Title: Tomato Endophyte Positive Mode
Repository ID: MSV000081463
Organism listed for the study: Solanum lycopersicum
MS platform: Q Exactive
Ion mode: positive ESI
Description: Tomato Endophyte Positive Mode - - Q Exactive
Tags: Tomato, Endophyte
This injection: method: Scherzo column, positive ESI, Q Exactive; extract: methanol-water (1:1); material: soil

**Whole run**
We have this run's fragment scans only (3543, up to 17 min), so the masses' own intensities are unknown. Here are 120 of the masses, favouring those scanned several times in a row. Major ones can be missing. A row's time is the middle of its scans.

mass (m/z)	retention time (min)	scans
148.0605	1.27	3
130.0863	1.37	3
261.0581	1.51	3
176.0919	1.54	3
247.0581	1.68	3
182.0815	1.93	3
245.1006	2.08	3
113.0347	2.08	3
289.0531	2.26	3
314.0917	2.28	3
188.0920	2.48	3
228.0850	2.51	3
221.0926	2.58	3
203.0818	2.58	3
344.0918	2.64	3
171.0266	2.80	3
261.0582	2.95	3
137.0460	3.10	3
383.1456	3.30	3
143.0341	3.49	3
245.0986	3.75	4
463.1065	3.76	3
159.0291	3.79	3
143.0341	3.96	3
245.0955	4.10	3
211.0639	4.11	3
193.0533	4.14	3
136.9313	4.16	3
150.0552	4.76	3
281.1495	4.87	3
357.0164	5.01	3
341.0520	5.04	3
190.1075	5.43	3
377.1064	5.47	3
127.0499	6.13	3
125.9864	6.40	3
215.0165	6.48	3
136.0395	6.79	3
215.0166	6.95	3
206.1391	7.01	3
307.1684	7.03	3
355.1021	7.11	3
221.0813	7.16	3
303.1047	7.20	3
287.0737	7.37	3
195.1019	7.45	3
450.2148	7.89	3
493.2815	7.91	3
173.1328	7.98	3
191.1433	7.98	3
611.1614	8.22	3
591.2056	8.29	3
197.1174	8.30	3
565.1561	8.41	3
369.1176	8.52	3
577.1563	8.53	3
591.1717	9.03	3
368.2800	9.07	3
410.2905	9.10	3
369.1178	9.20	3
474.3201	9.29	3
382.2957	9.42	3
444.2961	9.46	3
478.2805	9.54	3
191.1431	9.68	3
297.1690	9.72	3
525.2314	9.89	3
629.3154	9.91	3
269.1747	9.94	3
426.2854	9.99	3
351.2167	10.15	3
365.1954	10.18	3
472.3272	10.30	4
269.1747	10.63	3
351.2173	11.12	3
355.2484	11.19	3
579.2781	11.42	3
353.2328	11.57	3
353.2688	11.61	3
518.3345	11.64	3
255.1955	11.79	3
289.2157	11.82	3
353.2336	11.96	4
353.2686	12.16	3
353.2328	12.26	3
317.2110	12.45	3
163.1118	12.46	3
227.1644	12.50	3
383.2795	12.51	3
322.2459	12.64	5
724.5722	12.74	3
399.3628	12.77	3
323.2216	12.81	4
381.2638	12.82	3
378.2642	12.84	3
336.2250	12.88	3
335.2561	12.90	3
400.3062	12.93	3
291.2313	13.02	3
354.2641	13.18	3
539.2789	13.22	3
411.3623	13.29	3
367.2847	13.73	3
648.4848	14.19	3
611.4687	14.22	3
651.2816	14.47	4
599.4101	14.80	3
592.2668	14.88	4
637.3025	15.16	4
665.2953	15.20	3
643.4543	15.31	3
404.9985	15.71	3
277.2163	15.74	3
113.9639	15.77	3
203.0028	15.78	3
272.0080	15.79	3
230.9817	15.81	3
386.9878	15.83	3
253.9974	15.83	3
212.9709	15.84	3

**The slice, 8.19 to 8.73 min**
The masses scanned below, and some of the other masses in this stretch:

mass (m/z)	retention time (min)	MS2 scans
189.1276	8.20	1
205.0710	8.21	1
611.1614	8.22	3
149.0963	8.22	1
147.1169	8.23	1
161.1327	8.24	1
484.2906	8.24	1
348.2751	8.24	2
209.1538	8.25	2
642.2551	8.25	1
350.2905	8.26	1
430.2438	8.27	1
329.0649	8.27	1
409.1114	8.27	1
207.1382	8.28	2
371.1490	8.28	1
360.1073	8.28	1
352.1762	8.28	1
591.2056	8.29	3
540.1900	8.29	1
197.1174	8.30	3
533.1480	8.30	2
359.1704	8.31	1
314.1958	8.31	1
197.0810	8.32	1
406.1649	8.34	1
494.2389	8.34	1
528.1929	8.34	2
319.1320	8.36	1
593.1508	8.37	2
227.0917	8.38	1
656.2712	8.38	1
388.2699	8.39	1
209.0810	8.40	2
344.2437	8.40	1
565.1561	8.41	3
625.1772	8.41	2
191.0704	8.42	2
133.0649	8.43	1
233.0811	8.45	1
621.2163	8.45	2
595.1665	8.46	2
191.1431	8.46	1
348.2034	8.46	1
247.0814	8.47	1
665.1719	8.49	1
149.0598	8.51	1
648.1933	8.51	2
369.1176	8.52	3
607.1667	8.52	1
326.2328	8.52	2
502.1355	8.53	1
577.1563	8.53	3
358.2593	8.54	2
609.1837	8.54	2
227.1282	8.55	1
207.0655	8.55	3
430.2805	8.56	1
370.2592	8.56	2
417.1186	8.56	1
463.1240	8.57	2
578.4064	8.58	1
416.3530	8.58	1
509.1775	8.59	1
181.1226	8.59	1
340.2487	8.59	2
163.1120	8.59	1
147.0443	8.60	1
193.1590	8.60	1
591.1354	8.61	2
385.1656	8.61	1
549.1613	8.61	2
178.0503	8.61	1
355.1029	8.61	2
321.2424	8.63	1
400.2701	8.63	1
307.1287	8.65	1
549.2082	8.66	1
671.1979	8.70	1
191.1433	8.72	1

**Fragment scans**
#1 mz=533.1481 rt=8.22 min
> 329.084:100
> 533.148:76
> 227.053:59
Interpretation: Tentatively CC(=O)OCC1OC(OC2(COC(C)=O)OC(CO)C(O)C2O)C(OC(C)=O)C(O)C1OC(C)=O or a related isomer (C20H30O15, [M+Na]+). Likely class: Carboxylic acids and derivatives.
Possible structures for C20H30O15 [M+Na]+ (probability): 0.11 CC(=O)OCC1OC(OC2(COC(C)=O)OC(CO)C(O)C2O)C(OC(C)=O)C(O)C1OC(C)=O; 0.11 CC(=O)OCC1OC(OC2(COC(C)=O)OC(CO)C(O)C2O)C(OC(C)=O)C(OC(C)=O)C1O; 0.78 none of these
Peaks: m/z 227.053 C8H12NaO6+; m/z 329.084 C12H18NaO9+; m/z 533.148 precursor

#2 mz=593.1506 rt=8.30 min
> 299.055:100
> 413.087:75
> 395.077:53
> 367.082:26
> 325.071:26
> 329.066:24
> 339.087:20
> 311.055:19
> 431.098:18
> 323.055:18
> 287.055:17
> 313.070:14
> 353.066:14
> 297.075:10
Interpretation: Ion formula C27H29O15+; adduct and structure open. Likely class: Flavonoids.
Peaks: m/z 287.055 C15H11O6+; m/z 297.075 C17H13O5+; m/z 299.055 C16H11O6+; m/z 311.055 C17H11O6+; m/z 313.070 C17H13O6+; m/z 323.055 C18H11O6+; m/z 325.071 C18H13O6+; m/z 329.066 C17H13O7+; m/z 339.087 C19H15O6+; m/z 353.066 C19H13O7+; m/z 367.082 C20H15O7+; m/z 395.077 C21H15O8+ loss of C6H14O7; m/z 413.087 C21H17O9+ loss of C6H12O6; m/z 431.098 C21H19O10+ loss of C6H10O5

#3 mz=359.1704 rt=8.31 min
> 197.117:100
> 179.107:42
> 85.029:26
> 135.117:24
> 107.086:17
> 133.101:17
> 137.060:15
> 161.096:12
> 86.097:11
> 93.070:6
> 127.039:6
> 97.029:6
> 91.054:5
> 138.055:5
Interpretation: Neutral losses: C6H10O5 to 197.117, C6H12O6 to 179.107. Fragments with one fitting formula: 138.055 C7H8NO2+, 135.117 C10H15+, 133.101 C10H13+, 127.039 C6H7O3+, 107.086 C8H11+, 97.029 C5H5O2+, 93.070 C7H9+, 91.054 C7H7+, 86.097 C5H12N+, 85.029 C4H5O2+.

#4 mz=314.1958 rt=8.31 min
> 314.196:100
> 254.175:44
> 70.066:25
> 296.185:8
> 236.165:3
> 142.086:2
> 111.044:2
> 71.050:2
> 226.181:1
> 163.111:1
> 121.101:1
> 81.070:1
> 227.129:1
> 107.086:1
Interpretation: Ion formula C16H28NO5+; adduct and structure open.
Peaks: m/z 70.066 C4H8N+; m/z 142.086 C7H12NO2+ loss of C9H16O3; m/z 236.165 C14H22NO2+ loss of C2H6O3; m/z 254.175 C14H24NO3+ loss of C2H4O2; m/z 296.185 C16H26NO4+ loss of H2O; m/z 314.196 precursor

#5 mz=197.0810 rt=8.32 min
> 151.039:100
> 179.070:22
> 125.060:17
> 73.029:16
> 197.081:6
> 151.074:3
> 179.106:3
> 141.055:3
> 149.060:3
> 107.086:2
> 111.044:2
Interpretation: [M+H]+ of C10H12O4; best candidate, uncertain: beta-Hydroxypropiovanillone, COc1cc(C(=O)CCO)ccc1O. Likely class: Organooxygen compounds.
Possible structures for C10H12O4 [M+H]+ (probability): 0.58 beta-Hydroxypropiovanillone, COc1cc(C(=O)CCO)ccc1O; 0.03 3-hydroxy-1-(3-hydroxy-4-methoxyphenyl)propan-1-one, COc1ccc(C(=O)CCO)cc1O; 0.39 none of these
Peaks: m/z 73.029 C3H5O2+ loss of C7H8O2; m/z 125.060 C7H9O2+ loss of C3H4O2; m/z 151.039 C8H7O3+ loss of C2H6O; m/z 179.070 C10H11O3+ loss of H2O; m/z 197.081 precursor

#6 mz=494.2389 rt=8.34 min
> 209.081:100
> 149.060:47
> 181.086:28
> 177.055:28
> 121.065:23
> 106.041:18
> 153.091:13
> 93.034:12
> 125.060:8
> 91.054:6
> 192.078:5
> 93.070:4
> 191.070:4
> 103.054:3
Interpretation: Ion C25H36NO9+, likely [M+NH4]+ of C25H32O9; structure open.
Possible structures for C25H32O9 [M+NH4]+ (probability): 0.12 COc1cc(C(OC(C)=O)C(C)Oc2c(OC)cc(C=CCO)cc2OC)cc(OC)c1OC; 0.88 none of these
Peaks: m/z 91.054 C7H7+; m/z 93.034 C6H5O+; m/z 93.070 C7H9+; m/z 106.041 C7H6O+•; m/z 121.065 C8H9O+; m/z 125.060 C7H9O2+; m/z 149.060 C9H9O2+; m/z 153.091 C9H13O2+; m/z 177.055 C10H9O3+; m/z 181.086 C10H13O3+; m/z 209.081 C11H13O4+

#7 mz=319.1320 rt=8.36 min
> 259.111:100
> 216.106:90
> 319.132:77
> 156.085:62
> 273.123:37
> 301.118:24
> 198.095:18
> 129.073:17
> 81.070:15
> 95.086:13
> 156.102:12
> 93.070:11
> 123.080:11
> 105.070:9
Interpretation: Ion C13H23N2O5S+, likely [M+H]+ of C13H22N2O5S; structure open. Likely class: Carboxylic acids and derivatives.
Peaks: m/z 81.070 C6H9+; m/z 93.070 C7H9+; m/z 95.086 C7H11+; m/z 105.070 C8H9+; m/z 123.080 C8H11O+ loss of C5H12N2O4S; m/z 129.073 C7H13S+ loss of C6H10N2O5; m/z 156.085 C8H14NS+ loss of C5H9NO5; m/z 156.102 C8H14NO2+ loss of C5H9NO3S; m/z 198.095 C10H16NOS+ loss of C3H7NO4; m/z 216.106 C10H18NO2S+ loss of C3H5NO3; m/z 259.111 C11H19N2O3S+ loss of C2H4O2; m/z 319.132 precursor

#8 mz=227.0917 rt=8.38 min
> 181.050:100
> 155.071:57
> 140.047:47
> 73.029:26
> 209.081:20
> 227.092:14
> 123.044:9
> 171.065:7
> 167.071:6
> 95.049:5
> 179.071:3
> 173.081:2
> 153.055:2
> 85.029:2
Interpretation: [M+H]+ of C11H14O5, probably COc1cc(C(=O)CCO)cc(OC)c1O. Likely class: Organooxygen compounds.
Possible structures for C11H14O5 [M+H]+ (probability): 0.73 COc1cc(C(=O)CCO)cc(OC)c1O; 0.27 none of these
Peaks: m/z 73.029 C3H5O2+ loss of C8H10O3; m/z 95.049 C6H7O+ loss of C5H8O4; m/z 123.044 C7H7O2+ loss of C4H8O3; m/z 140.047 C7H8O3+•; m/z 155.071 C8H11O3+ from *c1cc(OC)c(O)c(OC)c1; m/z 167.071 C9H11O3+ loss of C2H4O2; m/z 171.065 C8H11O4+ loss of C3H4O; m/z 181.050 C9H9O4+ loss of C2H6O; m/z 209.081 C11H13O4+ loss of H2O; m/z 227.092 precursor

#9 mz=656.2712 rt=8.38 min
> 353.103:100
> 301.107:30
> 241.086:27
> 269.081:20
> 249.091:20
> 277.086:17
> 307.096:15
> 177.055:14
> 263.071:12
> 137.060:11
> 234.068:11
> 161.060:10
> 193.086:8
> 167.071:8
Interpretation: Ion C34H42NO12+, likely [M+NH4]+ of C34H38O12; structure open.
Peaks: m/z 137.060 C8H9O2+; m/z 161.060 C10H9O2+; m/z 167.071 C9H11O3+; m/z 177.055 C10H9O3+; m/z 193.086 C11H13O3+; m/z 234.068 C16H10O2+•; m/z 241.086 C15H13O3+; m/z 249.091 C17H13O2+; m/z 263.071 C17H11O3+; m/z 269.081 C16H13O4+; m/z 277.086 C18H13O3+; m/z 301.107 C17H17O5+; m/z 307.096 C19H15O4+; m/z 353.103 C20H17O6+

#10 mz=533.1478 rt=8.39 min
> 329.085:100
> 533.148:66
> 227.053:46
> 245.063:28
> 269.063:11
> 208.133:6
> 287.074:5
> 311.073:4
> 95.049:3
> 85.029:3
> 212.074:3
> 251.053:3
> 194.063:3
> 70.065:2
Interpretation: Ion C20H30NaO15+, likely [M+Na]+ of C20H30O15; structure open. Likely class: Carboxylic acids and derivatives.
Possible structures for C20H30O15 [M+Na]+ (probability): 0.10 CC(=O)OCC1OC(OC2(COC(C)=O)OC(CO)C(O)C2O)C(OC(C)=O)C(O)C1OC(C)=O; 0.10 CC(=O)OCC1OC(OC2(COC(C)=O)OC(CO)C(O)C2O)C(OC(C)=O)C(OC(C)=O)C1O; 0.80 none of these
Peaks: m/z 227.053 C8H12NaO6+; m/z 245.063 C8H14NaO7+; m/z 269.063 C10H14NaO7+; m/z 287.074 C10H16NaO8+; m/z 311.073 C12H16NaO8+; m/z 329.085 C12H18NaO9+; m/z 533.148 precursor

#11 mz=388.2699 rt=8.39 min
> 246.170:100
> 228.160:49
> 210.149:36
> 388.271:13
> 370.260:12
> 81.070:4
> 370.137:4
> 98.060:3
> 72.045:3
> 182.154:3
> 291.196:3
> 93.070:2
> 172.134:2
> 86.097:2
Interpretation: Ion C20H38NO6+, likely [M+H]+ of C20H37NO6; structure open.
Peaks: m/z 81.070 C6H9+; m/z 210.149 C12H20NO2+ loss of C8H18O4; m/z 228.160 C12H22NO3+ loss of C8H16O3; m/z 246.170 C12H24NO4+ loss of C8H14O2; m/z 370.260 C20H36NO5+ loss of H2O; m/z 388.271 precursor

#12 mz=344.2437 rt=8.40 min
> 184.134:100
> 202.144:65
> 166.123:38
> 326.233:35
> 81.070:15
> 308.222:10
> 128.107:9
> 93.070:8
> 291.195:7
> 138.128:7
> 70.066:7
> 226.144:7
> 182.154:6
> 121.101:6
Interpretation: Ion C18H34NO5+, likely [M+H]+ of C18H33NO5; structure open.
Peaks: m/z 70.066 C4H8N+; m/z 81.070 C6H9+; m/z 93.070 C7H9+; m/z 121.101 C9H13+; m/z 128.107 C7H14NO+; m/z 138.128 C9H16N+; m/z 166.123 C10H16NO+ loss of C8H18O4; m/z 182.154 C11H20NO+ loss of C7H14O4; m/z 184.134 C10H18NO2+ loss of C8H16O3; m/z 202.144 C10H20NO3+ loss of C8H14O2; m/z 226.144 C12H20NO3+ loss of C6H14O2; m/z 291.195 C18H27O3+ loss of 2 H2O + NH3; m/z 308.222 C18H30NO3+ loss of 2 H2O; m/z 326.233 C18H32NO4+ loss of H2O

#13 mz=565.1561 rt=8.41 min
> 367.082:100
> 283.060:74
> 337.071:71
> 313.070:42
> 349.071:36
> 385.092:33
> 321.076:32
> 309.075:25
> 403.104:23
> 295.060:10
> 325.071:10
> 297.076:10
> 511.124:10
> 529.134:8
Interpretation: Tentatively O=c1cc(-c2ccc(O)cc2)oc2cc(OC3OC(CO)C(O)C(O)C3O)c(C3OCC(O)C(O)C3O)c(O)c12 or a related isomer (C26H28O14, [M+H]+). Likely class: Flavonoids.
Peaks: m/z 283.060 C16H11O5+; m/z 295.060 C17H11O5+; m/z 297.076 C17H13O5+; m/z 309.075 C18H13O5+; m/z 313.070 C17H13O6+; m/z 321.076 C19H13O5+; m/z 325.071 C18H13O6+; m/z 337.071 C19H13O6+; m/z 367.082 C20H15O7+ loss of C6H14O7; m/z 385.092 C20H17O8+ loss of C6H12O6; m/z 403.104 C20H19O9+ loss of C6H10O5; m/z 511.124 C26H23O11+ loss of 3 H2O; m/z 529.134 C26H25O12+ loss of 2 H2O

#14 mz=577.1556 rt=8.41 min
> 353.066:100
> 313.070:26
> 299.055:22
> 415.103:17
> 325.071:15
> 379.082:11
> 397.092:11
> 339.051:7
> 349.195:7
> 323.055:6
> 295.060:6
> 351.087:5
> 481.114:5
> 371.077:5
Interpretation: Ion formula C27H29O14+; adduct and structure open. Likely class: Flavonoids.
Peaks: m/z 295.060 C17H11O5+; m/z 299.055 C16H11O6+; m/z 313.070 C17H13O6+; m/z 323.055 C18H11O6+; m/z 325.071 C18H13O6+; m/z 339.051 C18H11O7+; m/z 351.087 C20H15O6+; m/z 353.066 C19H13O7+; m/z 371.077 C19H15O8+; m/z 379.082 C21H15O7+ loss of C6H14O7; m/z 397.092 C21H17O8+ loss of C6H12O6; m/z 415.103 C21H19O9+ loss of C6H10O5; m/z 481.114 C25H21O10+

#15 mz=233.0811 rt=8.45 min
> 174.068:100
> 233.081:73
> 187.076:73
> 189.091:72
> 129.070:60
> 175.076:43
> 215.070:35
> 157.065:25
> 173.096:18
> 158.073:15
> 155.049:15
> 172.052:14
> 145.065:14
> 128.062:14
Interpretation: Ion formula C13H13O4+; adduct and structure open.
Peaks: m/z 128.062 C10H8+•; m/z 129.070 C10H9+ loss of C3H4O4; m/z 145.065 C10H9O+ loss of C3H4O3; m/z 155.049 C11H7O+ loss of C2H6O3; m/z 157.065 C11H9O+ loss of C2H4O3; m/z 158.073 C11H10O+•; m/z 172.052 C11H8O2+•; m/z 174.068 C11H10O2+•; m/z 175.076 C11H11O2+ loss of C2H2O2; m/z 187.076 C12H11O2+ loss of CH2O2; m/z 189.091 C12H13O2+ loss of CO2; m/z 215.070 C13H11O3+ loss of H2O; m/z 233.081 precursor

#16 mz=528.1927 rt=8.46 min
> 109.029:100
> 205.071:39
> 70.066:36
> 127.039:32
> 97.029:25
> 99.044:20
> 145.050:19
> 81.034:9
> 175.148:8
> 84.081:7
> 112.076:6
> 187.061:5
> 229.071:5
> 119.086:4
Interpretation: This mass peaks at the same time as that of scan 1, and the two masses fit one molecule, C20H30O15, as [M+Na]+ there and [M+NH4]+ here. So this ion is probably C20H34NO15+.
Peaks: m/z 81.034 C5H5O+; m/z 97.029 C5H5O2+; m/z 99.044 C5H7O2+; m/z 109.029 C6H5O2+; m/z 127.039 C6H7O3+; m/z 145.050 C6H9O4+; m/z 175.148 C13H19+; m/z 187.061 C8H11O5+; m/z 205.071 C8H13O6+; m/z 229.071 C10H13O6+

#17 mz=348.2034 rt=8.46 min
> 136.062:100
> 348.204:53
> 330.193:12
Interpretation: Ion C17H26N5O3+, likely [M+H]+ of C17H25N5O3; structure open. Likely class: Imidazopyrimidines.
Peaks: m/z 136.062 C5H6N5+; m/z 330.193 C17H24N5O2+ loss of H2O; m/z 348.204 precursor

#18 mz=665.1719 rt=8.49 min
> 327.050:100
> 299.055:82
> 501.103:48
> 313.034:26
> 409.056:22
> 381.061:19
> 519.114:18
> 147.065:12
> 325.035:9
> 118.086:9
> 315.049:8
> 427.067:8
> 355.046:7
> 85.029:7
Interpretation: Ion C30H33O17+, likely [M+H]+ of C30H32O17; structure open.
Peaks: m/z 85.029 C4H5O2+; m/z 147.065 C6H11O4+; m/z 299.055 C16H11O6+; m/z 313.034 C16H9O7+; m/z 315.049 C16H11O7+; m/z 325.035 C17H9O7+; m/z 327.050 C17H11O7+; m/z 355.046 C18H11O8+; m/z 381.061 C20H13O8+; m/z 409.056 C21H13O9+; m/z 427.067 C21H15O10+; m/z 501.103 C24H21O12+ loss of C6H12O5; m/z 519.114 C24H23O13+ loss of C6H10O4

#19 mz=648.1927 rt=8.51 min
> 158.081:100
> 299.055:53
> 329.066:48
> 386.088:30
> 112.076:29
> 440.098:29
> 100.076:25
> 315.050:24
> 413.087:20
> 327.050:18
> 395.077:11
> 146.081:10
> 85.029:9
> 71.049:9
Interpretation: Ion formula C30H34NO15+; adduct and structure open. Another ion of the same compound would help confirm this.
Peaks: m/z 71.049 C4H7O+; m/z 85.029 C4H5O2+; m/z 100.076 C5H10NO+; m/z 112.076 C6H10NO+; m/z 146.081 C6H12NO3+; m/z 158.081 C7H12NO3+; m/z 299.055 C16H11O6+; m/z 315.050 C16H11O7+; m/z 327.050 C17H11O7+; m/z 329.066 C17H13O7+; m/z 386.088 C19H16NO8+; m/z 395.077 C21H15O8+; m/z 413.087 C21H17O9+; m/z 440.098 C22H18NO9+

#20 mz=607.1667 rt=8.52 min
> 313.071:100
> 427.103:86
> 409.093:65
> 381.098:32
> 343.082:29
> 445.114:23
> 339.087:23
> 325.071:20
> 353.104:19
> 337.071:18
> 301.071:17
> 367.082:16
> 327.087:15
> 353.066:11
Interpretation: Ion C28H31O15+, likely [M+H]+ of C28H30O15; structure open. Likely class: Flavonoids.
Peaks: m/z 301.071 C16H13O6+; m/z 313.071 C17H13O6+; m/z 325.071 C18H13O6+; m/z 327.087 C18H15O6+; m/z 337.071 C19H13O6+; m/z 339.087 C19H15O6+; m/z 343.082 C18H15O7+; m/z 353.066 C19H13O7+; m/z 353.104 C20H17O6+; m/z 367.082 C20H15O7+; m/z 381.098 C21H17O7+; m/z 409.093 C22H17O8+ loss of C6H14O7; m/z 427.103 C22H19O9+ loss of C6H12O6; m/z 445.114 C22H21O10+ loss of C6H10O5

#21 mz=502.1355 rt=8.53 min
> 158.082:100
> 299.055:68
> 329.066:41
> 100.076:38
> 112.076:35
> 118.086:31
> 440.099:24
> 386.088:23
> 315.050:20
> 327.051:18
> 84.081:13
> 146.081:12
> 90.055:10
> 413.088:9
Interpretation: Ion C24H24NO11+, likely [M+H]+ of C24H23NO11; structure open.
Peaks: m/z 84.081 C5H10N+; m/z 90.055 C3H8NO2+; m/z 100.076 C5H10NO+; m/z 112.076 C6H10NO+; m/z 118.086 C5H12NO2+; m/z 146.081 C6H12NO3+; m/z 158.082 C7H12NO3+; m/z 299.055 C16H11O6+; m/z 315.050 C16H11O7+ loss of C8H13NO4; m/z 327.051 C17H11O7+ loss of C7H13NO4; m/z 329.066 C17H13O7+ loss of C7H11NO4; m/z 386.088 C19H16NO8+ loss of C5H8O3; m/z 413.088 C21H17O9+ loss of C3H7NO2; m/z 440.099 C22H18NO9+ loss of C2H6O2

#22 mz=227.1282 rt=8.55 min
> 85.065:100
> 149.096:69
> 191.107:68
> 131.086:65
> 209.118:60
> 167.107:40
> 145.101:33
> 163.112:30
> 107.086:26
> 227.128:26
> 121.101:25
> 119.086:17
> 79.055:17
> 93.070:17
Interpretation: [M+H]+ of C12H18O4, probably 12-hydroxyjasmonic acid, O=C(O)CC1CCC(=O)C1CC=CCCO. Likely class: Fatty Acyls.
Possible structures for C12H18O4 [M+H]+ (probability): 0.87 12-hydroxyjasmonic acid, O=C(O)CC1CCC(=O)C1CC=CCCO; 0.03 5-[2-(5-acetyloxolan-2-yl)ethyl]oxolan-2-one, CC(=O)C1CCC(CCC2CCC(=O)O2)O1; 0.10 none of these
Peaks: m/z 79.055 C6H7+ loss of C6H12O4; m/z 85.065 C5H9O+ from *CC=CCCO; m/z 93.070 C7H9+ loss of C5H10O4; m/z 107.086 C8H11+ loss of C4H8O4; m/z 119.086 C9H11+ loss of C3H8O4; m/z 121.101 C9H13+ loss of C3H6O4; m/z 131.086 C10H11+; m/z 145.101 C11H13+; m/z 149.096 C10H13O+ loss of C2H6O3; m/z 163.112 C11H15O+ loss of CH2O2 + H2O; m/z 167.107 C10H15O2+ from *C1CCC(=O)C1CC=CCCO; m/z 191.107 C12H15O2+ loss of 2 H2O; m/z 209.118 C12H17O3+ loss of H2O; m/z 227.128 precursor

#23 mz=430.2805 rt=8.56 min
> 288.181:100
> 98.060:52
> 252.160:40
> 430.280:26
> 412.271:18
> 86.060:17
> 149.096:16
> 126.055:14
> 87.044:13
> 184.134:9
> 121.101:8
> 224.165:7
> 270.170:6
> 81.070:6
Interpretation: Ion C22H40NO7+, likely [M+H]+ of C22H39NO7; structure open.
Peaks: m/z 81.070 C6H9+; m/z 86.060 C4H8NO+; m/z 87.044 C4H7O2+; m/z 98.060 C5H8NO+; m/z 121.101 C9H13+; m/z 126.055 C6H8NO2+; m/z 149.096 C10H13O+; m/z 184.134 C10H18NO2+; m/z 224.165 C13H22NO2+; m/z 252.160 C14H22NO3+ loss of C8H18O4; m/z 270.170 C14H24NO4+ loss of C8H16O3; m/z 288.181 C14H26NO5+ loss of C8H14O2; m/z 412.271 C22H38NO6+ loss of H2O; m/z 430.280 precursor

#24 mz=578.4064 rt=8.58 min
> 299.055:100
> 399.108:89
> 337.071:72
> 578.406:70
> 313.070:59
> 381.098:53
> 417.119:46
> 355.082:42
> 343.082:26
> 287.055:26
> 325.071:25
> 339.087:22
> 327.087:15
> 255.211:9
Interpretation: Ion formula probably C33H56NO7+. Much of the strong signal is not assigned to this ion.

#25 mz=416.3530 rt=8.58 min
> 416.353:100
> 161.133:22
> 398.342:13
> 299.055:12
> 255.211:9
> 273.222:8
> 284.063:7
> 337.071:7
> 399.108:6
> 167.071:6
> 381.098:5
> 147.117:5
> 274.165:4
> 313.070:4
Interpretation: [M+H]+ of C27H45NO2; best candidate, uncertain: Tomatidine, CC1CCC2(NC1)OC1CC3C4CCC5CC(O)CCC5(C)C4CCC3(C)C1C2C. A better scan would help confirm this.
Possible structures for C27H45NO2 [M+H]+ (probability): 0.53 Tomatidine, CC1CCC2(NC1)OC1CC3C4CCC5CC(O)CCC5(C)C4CCC3(C)C1C2C; 0.06 CC1C2C(CC3C4CCC5CC(O)CCC5(C)C4CCC32C)OC12CCCCN2C; 0.41 none of these
Peaks: m/z 147.117 C11H15+; m/z 161.133 C12H17+; m/z 255.211 C19H27+ loss of C8H19NO2; m/z 273.222 C19H29O+ loss of C8H17NO; m/z 398.342 C27H44NO+ loss of H2O; m/z 416.353 precursor

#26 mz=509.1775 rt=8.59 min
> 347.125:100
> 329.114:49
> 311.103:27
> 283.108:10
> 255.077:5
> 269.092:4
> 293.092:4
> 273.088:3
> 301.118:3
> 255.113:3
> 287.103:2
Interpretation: Ion C23H29N2O11+, likely [M+H]+ of C23H28N2O11; structure open.
Peaks: m/z 255.077 C14H11N2O3+; m/z 283.108 C16H15N2O3+; m/z 311.103 C17H15N2O4+ loss of C6H14O7; m/z 329.114 C17H17N2O5+ loss of C6H12O6; m/z 347.125 C17H19N2O6+ loss of C6H10O5

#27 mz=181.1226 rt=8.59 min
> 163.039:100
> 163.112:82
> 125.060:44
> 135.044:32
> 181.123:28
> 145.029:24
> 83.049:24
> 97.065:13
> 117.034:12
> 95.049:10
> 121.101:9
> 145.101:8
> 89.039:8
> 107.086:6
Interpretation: Ion formula C11H17O2+; adduct and structure open.

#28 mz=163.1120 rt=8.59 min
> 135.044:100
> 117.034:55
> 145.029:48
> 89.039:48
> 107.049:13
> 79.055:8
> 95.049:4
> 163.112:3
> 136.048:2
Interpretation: Ion formula C11H15O+; adduct and structure open. A better scan would help confirm this. Much of the strong signal is not assigned to this ion.

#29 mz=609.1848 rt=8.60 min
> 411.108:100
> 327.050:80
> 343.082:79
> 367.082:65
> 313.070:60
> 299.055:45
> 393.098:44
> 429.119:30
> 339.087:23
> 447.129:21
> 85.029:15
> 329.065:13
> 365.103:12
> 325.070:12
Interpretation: Tentatively COc1cc2oc(-c3ccc(O)c(O)c3)cc(=O)c2c(O)c1C1OC(CO)C(O)C(O)C1OC1OC(C)C(O)C(O)C1O or a related isomer (C28H32O15, [M+H]+). Likely class: Flavonoids.
Peaks: m/z 85.029 C4H5O2+; m/z 299.055 C16H11O6+; m/z 313.070 C17H13O6+; m/z 325.070 C18H13O6+; m/z 327.050 C17H11O7+; m/z 329.065 C17H13O7+; m/z 339.087 C19H15O6+; m/z 343.082 C18H15O7+; m/z 365.103 C21H17O6+; m/z 367.082 C20H15O7+; m/z 411.108 C22H19O8+ loss of C6H14O7; m/z 429.119 C22H21O9+ loss of C6H12O6; m/z 447.129 C22H23O10+ loss of C6H10O5

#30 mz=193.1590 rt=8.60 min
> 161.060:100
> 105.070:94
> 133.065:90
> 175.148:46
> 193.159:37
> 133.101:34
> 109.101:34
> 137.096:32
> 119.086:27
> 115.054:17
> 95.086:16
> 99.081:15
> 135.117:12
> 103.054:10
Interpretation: Ion formula C13H21O+; adduct and structure open.
Peaks: m/z 95.086 C7H11+ loss of C6H10O; m/z 99.081 C6H11O+ loss of C7H10; m/z 103.054 C8H7+; m/z 105.070 C8H9+ loss of C5H12O; m/z 109.101 C8H13+ loss of C5H8O; m/z 119.086 C9H11+ loss of C4H10O; m/z 133.101 C10H13+ loss of C3H8O; m/z 135.117 C10H15+ loss of C3H6O; m/z 137.096 C9H13O+ loss of C4H8; m/z 175.148 C13H19+ loss of H2O; m/z 193.159 precursor

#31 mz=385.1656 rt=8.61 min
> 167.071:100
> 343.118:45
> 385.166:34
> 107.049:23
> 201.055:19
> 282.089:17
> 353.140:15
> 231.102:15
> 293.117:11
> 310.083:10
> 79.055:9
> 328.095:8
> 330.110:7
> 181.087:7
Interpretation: Ion formula C22H25O6+; adduct and structure open.
Peaks: m/z 79.055 C6H7+; m/z 107.049 C7H7O+; m/z 167.071 C9H11O3+; m/z 181.087 C10H13O3+; m/z 201.055 C12H9O3+ loss of C10H16O3; m/z 231.102 C14H15O3+ loss of C8H10O3; m/z 282.089 C17H14O4+•; m/z 293.117 C19H17O3+ loss of C3H8O3; m/z 310.083 C18H14O5+•; m/z 343.118 C19H19O6+ loss of C3H6; m/z 353.140 C21H21O5+ loss of CH4O; m/z 385.166 precursor

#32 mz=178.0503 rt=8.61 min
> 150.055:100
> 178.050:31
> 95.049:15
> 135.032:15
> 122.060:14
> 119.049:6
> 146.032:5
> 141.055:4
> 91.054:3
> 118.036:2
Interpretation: Ion C9H8NO3+, likely [M+H]+ of C9H7NO3; structure open.
Possible structures for C9H7NO3 [M+H]+ (probability): 0.18 5-Methoxyisatin, COc1ccc2c(c1)C(=O)C(=O)N2; 0.82 none of these
Peaks: m/z 95.049 C6H7O+ loss of C3HNO2; m/z 119.049 C8H7O+ loss of CHNO2; m/z 122.060 C7H8NO+ loss of C2O2; m/z 135.032 C7H5NO2+•; m/z 150.055 C8H8NO2+ loss of CO; m/z 178.050 precursor

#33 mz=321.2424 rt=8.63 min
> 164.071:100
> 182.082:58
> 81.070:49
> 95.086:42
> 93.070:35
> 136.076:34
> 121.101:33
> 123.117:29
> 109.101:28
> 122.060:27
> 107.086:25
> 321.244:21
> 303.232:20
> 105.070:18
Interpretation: Ion formula C20H33O3+; adduct and structure open.
Peaks: m/z 81.070 C6H9+; m/z 93.070 C7H9+; m/z 95.086 C7H11+; m/z 105.070 C8H9+; m/z 107.086 C8H11+; m/z 109.101 C8H13+; m/z 121.101 C9H13+; m/z 123.117 C9H15+ loss of C11H18O3; m/z 303.232 C20H31O2+ loss of H2O; m/z 321.244 precursor

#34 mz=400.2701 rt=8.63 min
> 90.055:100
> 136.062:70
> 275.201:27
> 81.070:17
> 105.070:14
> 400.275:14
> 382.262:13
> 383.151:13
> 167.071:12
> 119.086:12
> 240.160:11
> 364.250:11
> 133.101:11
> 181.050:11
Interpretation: Ion formula probably C21H38NO6+.
Peaks: m/z 81.070 C6H9+; m/z 90.055 C3H8NO2+; m/z 105.070 C8H9+; m/z 119.086 C9H11+; m/z 133.101 C10H13+; m/z 167.071 C9H11O3+; m/z 181.050 C9H9O4+; m/z 240.160 C13H22NO3+ loss of C8H16O3; m/z 275.201 C18H27O2+; m/z 364.250 C21H34NO4+ loss of 2 H2O

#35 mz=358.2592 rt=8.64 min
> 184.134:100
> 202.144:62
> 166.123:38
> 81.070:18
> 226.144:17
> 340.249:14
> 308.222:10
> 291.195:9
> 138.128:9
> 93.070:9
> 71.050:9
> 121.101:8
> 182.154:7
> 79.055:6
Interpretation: Ion formula probably C19H36NO5+.
Peaks: m/z 71.050 C4H7O+; m/z 79.055 C6H7+; m/z 81.070 C6H9+; m/z 93.070 C7H9+; m/z 121.101 C9H13+; m/z 138.128 C9H16N+; m/z 166.123 C10H16NO+ loss of C9H20O4; m/z 182.154 C11H20NO+ loss of C8H16O4; m/z 184.134 C10H18NO2+ loss of C9H18O3; m/z 202.144 C10H20NO3+ loss of C9H16O2; m/z 226.144 C12H20NO3+ loss of C7H16O2; m/z 291.195 C18H27O3+; m/z 308.222 C18H30NO3+; m/z 340.249 C19H34NO4+ loss of H2O

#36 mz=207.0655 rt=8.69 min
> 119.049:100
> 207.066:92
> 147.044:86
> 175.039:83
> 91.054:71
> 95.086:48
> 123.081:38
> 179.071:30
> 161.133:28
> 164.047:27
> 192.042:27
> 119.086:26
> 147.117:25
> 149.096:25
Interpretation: Ion formula C11H11O4+; adduct and structure open. A better scan would help confirm this.
Possible structures for C11H12O5 [M+H-H2O]+ (probability): 0.14 3-(4-hydroxy-2,5-dimethoxyphenyl)prop-2-enoic acid, COc1cc(C=CC(=O)O)c(OC)cc1O; 0.86 none of these
Peaks: m/z 91.054 C7H7+ loss of C4H4O4; m/z 119.049 C8H7O+ loss of C3H4O3; m/z 119.086 C9H11+ loss of C2O4; m/z 123.081 C8H11O+ loss of C3O3; m/z 147.044 C9H7O2+ loss of C2H4O2; m/z 164.047 C9H8O3+•; m/z 175.039 C10H7O3+ loss of CH4O; m/z 179.071 C10H11O3+ loss of CO; m/z 192.042 C10H8O4+•; m/z 207.066 precursor

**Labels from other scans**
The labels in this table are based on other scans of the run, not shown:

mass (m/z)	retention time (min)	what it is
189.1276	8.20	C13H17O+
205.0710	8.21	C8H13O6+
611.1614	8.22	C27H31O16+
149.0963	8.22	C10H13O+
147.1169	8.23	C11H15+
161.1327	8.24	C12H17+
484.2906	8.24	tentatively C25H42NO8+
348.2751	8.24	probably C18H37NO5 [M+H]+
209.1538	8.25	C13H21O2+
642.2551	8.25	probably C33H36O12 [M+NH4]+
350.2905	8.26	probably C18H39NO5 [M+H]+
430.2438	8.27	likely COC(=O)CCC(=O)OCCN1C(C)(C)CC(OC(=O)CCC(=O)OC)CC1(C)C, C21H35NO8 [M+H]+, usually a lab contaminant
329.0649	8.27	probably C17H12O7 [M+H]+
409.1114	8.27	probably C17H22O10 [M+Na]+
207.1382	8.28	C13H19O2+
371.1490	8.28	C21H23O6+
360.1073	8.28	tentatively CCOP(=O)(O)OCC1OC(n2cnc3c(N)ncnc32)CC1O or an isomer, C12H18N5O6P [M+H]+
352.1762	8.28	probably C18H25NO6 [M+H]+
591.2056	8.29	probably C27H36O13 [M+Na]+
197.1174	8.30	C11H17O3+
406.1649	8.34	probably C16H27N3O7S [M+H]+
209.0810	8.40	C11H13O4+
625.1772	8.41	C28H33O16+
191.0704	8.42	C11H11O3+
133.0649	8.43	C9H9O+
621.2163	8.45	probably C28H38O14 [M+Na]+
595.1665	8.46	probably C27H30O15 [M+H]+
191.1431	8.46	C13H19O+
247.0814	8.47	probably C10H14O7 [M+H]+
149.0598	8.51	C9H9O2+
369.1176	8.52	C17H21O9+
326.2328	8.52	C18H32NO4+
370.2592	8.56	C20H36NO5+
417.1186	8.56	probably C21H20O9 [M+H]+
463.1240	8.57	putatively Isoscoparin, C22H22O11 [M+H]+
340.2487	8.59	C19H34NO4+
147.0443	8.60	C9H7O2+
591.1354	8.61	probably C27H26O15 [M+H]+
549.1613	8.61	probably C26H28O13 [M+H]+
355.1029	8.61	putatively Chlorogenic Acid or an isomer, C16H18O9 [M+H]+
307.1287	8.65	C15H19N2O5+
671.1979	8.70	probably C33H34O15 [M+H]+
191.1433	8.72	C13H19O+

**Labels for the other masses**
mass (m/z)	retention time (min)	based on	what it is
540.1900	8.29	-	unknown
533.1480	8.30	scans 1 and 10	tentatively CC(=O)OCC1OC(OC2(COC(C)=O)OC(CO)C(O)C2O)C(OC(C)=O)C(O)C1OC(C)=O or an isomer, C20H30O15 [M+Na]+
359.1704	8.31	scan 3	unknown
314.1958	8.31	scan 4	C16H28NO5+
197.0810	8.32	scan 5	tentatively beta-Hydroxypropiovanillone, C10H12O4 [M+H]+
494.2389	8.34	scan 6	probably C25H32O9 [M+NH4]+
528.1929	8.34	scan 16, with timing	probably [M+NH4]+ of the molecule that gives 533.1480 (C20H30O15)
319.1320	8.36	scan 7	probably C13H22N2O5S [M+H]+
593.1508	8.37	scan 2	C27H29O15+
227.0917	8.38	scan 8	likely COc1cc(C(=O)CCO)cc(OC)c1O, C11H14O5 [M+H]+
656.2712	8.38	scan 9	probably C34H38O12 [M+NH4]+
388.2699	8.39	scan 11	probably C20H37NO6 [M+H]+
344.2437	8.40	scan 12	probably C18H33NO5 [M+H]+
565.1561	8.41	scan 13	tentatively O=c1cc(-c2ccc(O)cc2)oc2cc(OC3OC(CO)C(O)C(O)C3O)c(C3OCC(O)C(O)C3O)c(O)c12 or an isomer, C26H28O14 [M+H]+
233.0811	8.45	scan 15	C13H13O4+
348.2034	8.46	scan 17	probably C17H25N5O3 [M+H]+
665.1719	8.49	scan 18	probably C30H32O17 [M+H]+
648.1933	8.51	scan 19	probably C30H34NO15+
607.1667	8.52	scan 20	probably C28H30O15 [M+H]+
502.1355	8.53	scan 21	probably C24H23NO11 [M+H]+
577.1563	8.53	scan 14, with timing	probably [M+H-H2O]+ of the molecule that gives 595.1665 (C27H30O15)
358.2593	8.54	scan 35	tentatively C19H36NO5+
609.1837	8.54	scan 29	tentatively COc1cc2oc(-c3ccc(O)c(O)c3)cc(=O)c2c(O)c1C1OC(CO)C(O)C(O)C1OC1OC(C)C(O)C(O)C1O or an isomer, C28H32O15 [M+H]+
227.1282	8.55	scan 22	likely 12-hydroxyjasmonic acid, C12H18O4 [M+H]+
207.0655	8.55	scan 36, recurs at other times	probably C11H11O4+ (perhaps background, or a peak's tail)
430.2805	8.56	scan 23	probably C22H39NO7 [M+H]+
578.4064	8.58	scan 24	tentatively C33H56NO7+ (the spectrum may be mixed)
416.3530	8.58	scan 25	tentatively Tomatidine, C27H45NO2 [M+H]+
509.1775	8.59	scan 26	probably C23H28N2O11 [M+H]+
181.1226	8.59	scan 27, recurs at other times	probably C11H17O2+ (perhaps background, or a peak's tail)
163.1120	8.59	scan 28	probably C11H15O+ (the spectrum may be mixed)
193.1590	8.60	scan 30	C13H21O+
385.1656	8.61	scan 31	C22H25O6+
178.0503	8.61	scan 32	probably C9H7NO3 [M+H]+
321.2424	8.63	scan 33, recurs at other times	C20H33O3+ (perhaps background, or a peak's tail)
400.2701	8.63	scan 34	tentatively C21H38NO6+
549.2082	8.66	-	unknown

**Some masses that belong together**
- At 8.30 min, 2 masses probably come from one molecule, tentatively CC(=O)OCC1OC(OC2(COC(C)=O)OC(CO)C(O)C2O)C(OC(C)=O)C(O)C1OC(C)=O or an isomer (C20H30O15): 533.1480 [M+Na]+ and 528.1929 [M+NH4]+.
- At 8.46 min, 2 masses probably come from one molecule, C27H30O15: 595.1665 [M+H]+ and 577.1563 [M+H-H2O]+.